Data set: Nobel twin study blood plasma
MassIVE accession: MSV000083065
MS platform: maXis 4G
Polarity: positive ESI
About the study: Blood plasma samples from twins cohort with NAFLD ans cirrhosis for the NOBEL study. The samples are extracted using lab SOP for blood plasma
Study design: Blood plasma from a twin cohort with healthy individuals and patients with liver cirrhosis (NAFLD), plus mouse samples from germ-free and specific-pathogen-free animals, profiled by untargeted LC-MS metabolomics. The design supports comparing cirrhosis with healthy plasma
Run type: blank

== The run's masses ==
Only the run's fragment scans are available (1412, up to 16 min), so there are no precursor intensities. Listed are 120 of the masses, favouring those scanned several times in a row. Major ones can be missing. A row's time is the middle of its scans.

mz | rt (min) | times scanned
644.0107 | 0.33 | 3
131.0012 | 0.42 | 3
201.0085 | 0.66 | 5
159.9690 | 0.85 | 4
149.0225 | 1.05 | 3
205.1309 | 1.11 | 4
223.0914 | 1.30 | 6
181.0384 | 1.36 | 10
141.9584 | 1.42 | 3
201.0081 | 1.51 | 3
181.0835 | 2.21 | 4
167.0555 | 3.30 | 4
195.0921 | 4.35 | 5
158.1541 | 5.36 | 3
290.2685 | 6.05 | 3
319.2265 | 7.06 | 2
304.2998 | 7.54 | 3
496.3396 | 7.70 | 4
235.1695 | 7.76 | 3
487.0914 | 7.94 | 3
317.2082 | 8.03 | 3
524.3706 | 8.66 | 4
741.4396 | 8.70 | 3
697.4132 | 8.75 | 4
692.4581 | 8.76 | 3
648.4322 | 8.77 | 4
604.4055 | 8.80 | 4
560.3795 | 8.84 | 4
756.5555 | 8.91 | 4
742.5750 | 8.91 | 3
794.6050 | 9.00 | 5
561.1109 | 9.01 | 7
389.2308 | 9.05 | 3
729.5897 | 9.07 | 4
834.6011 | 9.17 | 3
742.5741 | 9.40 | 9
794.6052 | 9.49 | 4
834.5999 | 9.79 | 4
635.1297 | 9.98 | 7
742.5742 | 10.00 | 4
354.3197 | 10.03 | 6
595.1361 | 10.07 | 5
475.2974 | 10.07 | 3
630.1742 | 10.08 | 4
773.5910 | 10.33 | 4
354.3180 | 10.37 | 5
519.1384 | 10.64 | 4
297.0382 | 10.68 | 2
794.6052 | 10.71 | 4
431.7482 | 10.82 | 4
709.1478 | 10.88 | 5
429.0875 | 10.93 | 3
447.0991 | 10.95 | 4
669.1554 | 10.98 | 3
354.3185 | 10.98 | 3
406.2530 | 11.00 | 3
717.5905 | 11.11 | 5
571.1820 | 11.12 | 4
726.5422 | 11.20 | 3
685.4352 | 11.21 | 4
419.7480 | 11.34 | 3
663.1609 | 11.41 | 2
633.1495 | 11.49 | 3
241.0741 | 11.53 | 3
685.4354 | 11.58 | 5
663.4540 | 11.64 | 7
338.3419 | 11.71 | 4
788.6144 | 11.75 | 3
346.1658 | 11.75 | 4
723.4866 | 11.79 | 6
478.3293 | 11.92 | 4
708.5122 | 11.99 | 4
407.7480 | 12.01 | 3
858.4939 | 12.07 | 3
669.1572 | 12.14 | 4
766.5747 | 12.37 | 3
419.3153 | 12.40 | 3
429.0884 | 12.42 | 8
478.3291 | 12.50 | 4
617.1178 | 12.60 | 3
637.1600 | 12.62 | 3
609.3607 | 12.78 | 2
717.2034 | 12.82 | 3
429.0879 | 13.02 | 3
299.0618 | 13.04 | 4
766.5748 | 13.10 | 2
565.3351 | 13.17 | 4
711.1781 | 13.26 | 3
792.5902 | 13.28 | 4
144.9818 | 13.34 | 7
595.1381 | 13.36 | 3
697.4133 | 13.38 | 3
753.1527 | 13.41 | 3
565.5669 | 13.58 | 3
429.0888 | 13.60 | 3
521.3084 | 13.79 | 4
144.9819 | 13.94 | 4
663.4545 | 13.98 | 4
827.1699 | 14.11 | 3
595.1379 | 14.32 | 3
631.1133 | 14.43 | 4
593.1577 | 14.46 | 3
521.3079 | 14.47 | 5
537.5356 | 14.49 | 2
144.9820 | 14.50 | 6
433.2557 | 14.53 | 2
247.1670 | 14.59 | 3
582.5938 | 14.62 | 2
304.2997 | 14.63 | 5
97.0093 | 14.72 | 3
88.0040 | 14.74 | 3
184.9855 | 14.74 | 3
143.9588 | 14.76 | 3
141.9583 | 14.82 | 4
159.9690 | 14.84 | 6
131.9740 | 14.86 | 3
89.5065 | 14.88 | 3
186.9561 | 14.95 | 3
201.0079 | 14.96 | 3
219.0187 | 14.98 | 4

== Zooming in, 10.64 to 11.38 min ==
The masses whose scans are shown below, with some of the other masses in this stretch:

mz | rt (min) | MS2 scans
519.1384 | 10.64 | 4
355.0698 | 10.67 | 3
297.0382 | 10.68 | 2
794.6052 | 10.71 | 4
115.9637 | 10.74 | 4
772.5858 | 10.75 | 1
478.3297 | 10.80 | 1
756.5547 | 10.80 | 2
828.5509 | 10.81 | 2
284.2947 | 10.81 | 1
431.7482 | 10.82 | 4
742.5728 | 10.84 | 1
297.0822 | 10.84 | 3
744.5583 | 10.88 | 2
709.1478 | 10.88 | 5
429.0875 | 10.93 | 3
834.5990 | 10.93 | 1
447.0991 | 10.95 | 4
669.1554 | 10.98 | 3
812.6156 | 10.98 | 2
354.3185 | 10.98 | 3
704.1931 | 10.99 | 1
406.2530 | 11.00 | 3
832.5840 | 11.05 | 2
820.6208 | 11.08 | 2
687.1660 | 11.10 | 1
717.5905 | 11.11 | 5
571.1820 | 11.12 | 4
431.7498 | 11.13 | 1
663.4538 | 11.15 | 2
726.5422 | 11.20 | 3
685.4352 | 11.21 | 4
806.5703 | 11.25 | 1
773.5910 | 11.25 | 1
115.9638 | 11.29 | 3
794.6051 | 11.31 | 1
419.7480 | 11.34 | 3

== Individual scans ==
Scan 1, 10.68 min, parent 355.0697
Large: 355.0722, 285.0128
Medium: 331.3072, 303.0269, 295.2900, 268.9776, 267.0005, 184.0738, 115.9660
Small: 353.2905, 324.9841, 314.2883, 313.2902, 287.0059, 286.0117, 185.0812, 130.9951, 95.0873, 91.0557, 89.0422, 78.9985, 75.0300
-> Mass differences fit C5H8 to 287.0059.

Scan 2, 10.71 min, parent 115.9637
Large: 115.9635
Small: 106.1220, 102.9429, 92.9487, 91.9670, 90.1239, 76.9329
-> Reads as inorganic or metal-containing ion.

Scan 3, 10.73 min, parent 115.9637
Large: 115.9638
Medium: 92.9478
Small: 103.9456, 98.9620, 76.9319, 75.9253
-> Reads as inorganic or metal-containing ion.

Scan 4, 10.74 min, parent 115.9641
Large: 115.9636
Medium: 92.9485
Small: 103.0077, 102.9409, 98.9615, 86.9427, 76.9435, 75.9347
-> Reads as inorganic or metal-containing ion.

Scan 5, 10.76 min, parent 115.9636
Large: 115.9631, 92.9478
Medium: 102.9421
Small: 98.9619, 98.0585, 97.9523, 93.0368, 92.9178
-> Reads as inorganic or metal-containing ion.

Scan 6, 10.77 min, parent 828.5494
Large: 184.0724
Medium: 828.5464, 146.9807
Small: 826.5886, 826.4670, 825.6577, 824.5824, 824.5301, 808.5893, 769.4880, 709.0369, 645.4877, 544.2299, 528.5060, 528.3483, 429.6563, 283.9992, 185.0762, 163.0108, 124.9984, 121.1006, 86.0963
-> Likely the lipid PC 40:9 (C48H78NO8P, [M+H]+). This scan alone may not settle the call.
Assigned peaks: 86.0963 C5H12N+; 184.0724 C5H15NO4P+; 828.5464 precursor

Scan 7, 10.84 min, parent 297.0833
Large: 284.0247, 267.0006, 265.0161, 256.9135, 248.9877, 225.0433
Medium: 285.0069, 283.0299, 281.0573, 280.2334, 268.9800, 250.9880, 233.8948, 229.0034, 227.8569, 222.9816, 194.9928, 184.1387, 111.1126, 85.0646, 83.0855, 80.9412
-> No annotation.

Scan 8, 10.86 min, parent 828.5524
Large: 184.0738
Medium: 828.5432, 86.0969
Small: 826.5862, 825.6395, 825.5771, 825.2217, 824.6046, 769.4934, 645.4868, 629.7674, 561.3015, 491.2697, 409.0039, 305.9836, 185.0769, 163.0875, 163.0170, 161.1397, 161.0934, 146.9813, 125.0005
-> Ion C48H79NO8P+, likely [M+H]+ of C48H78NO8P; structure open. Class: Glycerophospholipids.
Assigned peaks: 86.0969 C5H12N+; 125.0005 C2H6O4P+; 184.0738 C5H15NO4P+

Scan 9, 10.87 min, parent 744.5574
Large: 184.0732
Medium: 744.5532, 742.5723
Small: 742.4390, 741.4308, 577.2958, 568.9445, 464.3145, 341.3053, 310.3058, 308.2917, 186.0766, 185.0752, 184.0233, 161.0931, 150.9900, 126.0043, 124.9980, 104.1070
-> Ion formula C41H79NO8P+; adduct and structure open. Class: Glycerophospholipids. This scan alone may not settle the call.
Assigned peaks: 184.0732 C5H15NO4P+; 744.5532 precursor

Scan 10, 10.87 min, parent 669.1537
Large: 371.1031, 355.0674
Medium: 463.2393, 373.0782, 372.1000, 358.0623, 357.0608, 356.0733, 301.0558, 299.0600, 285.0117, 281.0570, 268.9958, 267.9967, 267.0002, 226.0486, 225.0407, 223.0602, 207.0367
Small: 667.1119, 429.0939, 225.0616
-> Reads as siloxane background ion. This scan alone may not settle the call.

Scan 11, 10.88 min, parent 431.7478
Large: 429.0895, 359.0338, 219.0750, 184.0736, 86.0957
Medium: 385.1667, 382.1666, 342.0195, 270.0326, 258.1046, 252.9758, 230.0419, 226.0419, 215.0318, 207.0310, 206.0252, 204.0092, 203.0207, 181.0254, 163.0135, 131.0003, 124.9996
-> No annotation.

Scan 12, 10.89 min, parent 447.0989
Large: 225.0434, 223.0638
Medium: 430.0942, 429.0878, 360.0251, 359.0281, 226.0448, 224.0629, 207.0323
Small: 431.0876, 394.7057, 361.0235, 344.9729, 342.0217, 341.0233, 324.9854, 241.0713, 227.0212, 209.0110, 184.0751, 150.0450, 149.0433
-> Reads as siloxane background ion.

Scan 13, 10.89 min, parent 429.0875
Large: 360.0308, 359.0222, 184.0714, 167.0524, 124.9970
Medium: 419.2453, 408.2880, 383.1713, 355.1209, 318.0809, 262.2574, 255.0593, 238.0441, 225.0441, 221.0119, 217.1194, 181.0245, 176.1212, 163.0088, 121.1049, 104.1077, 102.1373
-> Unassigned.

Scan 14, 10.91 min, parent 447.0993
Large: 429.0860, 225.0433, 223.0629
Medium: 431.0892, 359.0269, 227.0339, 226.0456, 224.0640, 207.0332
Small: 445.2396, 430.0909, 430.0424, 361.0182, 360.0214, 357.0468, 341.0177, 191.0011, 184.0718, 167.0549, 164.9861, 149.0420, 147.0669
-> Reads as siloxane background ion.

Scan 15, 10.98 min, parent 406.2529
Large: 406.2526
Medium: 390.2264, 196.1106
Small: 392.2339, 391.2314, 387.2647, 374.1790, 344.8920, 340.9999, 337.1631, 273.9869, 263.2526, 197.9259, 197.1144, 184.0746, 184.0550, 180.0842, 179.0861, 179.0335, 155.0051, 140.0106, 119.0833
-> Ion formula probably C30H32N+.

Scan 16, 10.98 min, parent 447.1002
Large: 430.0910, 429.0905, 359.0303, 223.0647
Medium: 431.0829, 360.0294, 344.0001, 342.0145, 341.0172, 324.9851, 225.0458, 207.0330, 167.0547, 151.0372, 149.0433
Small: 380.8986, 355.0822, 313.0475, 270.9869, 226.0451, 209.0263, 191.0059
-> Reads as siloxane background ion.

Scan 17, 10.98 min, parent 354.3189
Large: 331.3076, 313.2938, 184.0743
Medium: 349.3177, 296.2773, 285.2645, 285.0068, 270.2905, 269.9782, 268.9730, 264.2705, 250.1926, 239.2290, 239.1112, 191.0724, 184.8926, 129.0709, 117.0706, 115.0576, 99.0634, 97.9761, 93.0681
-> Unassigned.

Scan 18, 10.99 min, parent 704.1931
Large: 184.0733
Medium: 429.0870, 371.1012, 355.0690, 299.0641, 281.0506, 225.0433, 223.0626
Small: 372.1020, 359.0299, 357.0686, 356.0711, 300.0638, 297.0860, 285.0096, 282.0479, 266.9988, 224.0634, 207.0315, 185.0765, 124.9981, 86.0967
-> Formula candidates: C31H34N3O16+, score 0.14.

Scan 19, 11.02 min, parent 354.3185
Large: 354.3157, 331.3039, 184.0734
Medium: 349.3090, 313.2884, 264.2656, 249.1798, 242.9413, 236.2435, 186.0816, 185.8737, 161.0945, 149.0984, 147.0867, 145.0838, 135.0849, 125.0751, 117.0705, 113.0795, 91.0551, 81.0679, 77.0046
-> No annotation.

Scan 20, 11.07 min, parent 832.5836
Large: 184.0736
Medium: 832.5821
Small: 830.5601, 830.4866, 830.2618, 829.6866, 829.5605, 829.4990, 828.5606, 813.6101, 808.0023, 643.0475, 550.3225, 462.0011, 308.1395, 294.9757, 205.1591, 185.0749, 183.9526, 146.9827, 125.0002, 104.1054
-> Ion C48H83NO8P+, likely [M+H]+ of C48H82NO8P; structure open. Class: Glycerophospholipids. This scan alone may not settle the call.
Assigned peaks: 125.0002 C2H6O4P+; 184.0736 C5H15NO4P+; 832.5821 precursor

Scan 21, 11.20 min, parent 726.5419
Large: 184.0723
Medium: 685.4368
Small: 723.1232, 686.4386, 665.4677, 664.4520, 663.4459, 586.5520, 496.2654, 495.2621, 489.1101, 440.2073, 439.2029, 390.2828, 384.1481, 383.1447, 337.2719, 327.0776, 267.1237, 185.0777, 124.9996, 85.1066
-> Ion formula probably C41H77NO7P+. Class: Glycerophospholipids.
Assigned peaks: 124.9996 C2H6O4P+; 184.0723 C5H15NO4P+; 337.2719 C21H37O3+

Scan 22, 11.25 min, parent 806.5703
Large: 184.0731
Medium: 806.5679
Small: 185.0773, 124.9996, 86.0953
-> [M+H]+ of PC 38:6, C46H80NO8P.
Assigned peaks: 124.9996 C2H6O4P+; 184.0731 C5H15NO4P+; 806.5679 precursor

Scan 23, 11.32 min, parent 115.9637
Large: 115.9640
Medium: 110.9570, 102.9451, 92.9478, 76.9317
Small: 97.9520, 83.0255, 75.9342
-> Reads as inorganic or metal-containing ion.

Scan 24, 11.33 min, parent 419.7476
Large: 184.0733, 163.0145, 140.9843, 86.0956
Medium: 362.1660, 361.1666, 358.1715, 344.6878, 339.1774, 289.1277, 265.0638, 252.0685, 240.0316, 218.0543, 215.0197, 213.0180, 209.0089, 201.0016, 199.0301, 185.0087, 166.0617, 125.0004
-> Unassigned.

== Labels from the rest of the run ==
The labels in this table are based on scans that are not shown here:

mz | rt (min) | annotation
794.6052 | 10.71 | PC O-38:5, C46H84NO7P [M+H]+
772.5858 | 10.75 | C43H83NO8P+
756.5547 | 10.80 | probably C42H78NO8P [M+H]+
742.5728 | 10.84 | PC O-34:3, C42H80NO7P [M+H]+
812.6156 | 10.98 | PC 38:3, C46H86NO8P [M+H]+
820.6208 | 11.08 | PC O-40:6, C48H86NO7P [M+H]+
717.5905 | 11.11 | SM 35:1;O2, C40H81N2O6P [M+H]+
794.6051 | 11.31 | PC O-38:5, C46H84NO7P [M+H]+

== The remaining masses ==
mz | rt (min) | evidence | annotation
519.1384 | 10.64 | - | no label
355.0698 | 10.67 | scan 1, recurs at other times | no label (perhaps background, or a peak's tail)
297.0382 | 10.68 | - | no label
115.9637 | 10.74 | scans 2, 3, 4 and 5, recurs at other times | probably an inorganic or metal-containing ion (perhaps background, or a peak's tail)
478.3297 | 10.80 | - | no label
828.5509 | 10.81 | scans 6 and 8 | likely PC 40:9, C48H78NO8P [M+H]+
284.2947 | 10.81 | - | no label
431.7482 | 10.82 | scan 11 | no label
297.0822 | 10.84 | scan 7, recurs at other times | no label (perhaps background, or a peak's tail)
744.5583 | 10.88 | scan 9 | probably C41H79NO8P+
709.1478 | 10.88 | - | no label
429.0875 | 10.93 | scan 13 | no label
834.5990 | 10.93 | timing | probably [M+Na]+ of the molecule that gives 812.6156 (PC 38:3)
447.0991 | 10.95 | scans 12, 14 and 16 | probably a siloxane background ion
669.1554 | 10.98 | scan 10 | probably a siloxane background ion
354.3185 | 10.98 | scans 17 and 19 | no label
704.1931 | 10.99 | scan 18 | no label
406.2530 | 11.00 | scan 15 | tentatively C30H32N+
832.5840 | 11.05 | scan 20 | probably C48H82NO8P [M+H]+
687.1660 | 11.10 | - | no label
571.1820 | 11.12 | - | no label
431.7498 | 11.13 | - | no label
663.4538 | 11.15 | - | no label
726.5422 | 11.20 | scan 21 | tentatively C41H77NO7P+
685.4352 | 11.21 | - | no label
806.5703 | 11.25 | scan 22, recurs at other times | PC 38:6, C46H80NO8P [M+H]+ (perhaps background, or a peak's tail)
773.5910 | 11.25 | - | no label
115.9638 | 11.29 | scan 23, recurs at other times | probably an inorganic or metal-containing ion (perhaps background, or a peak's tail)
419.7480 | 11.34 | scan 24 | no label

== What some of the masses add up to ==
- At 10.98 min, 2 masses probably come from one molecule, PC 38:3 (C46H86NO8P): 812.6156 [M+H]+ and 834.5990 [M+Na]+.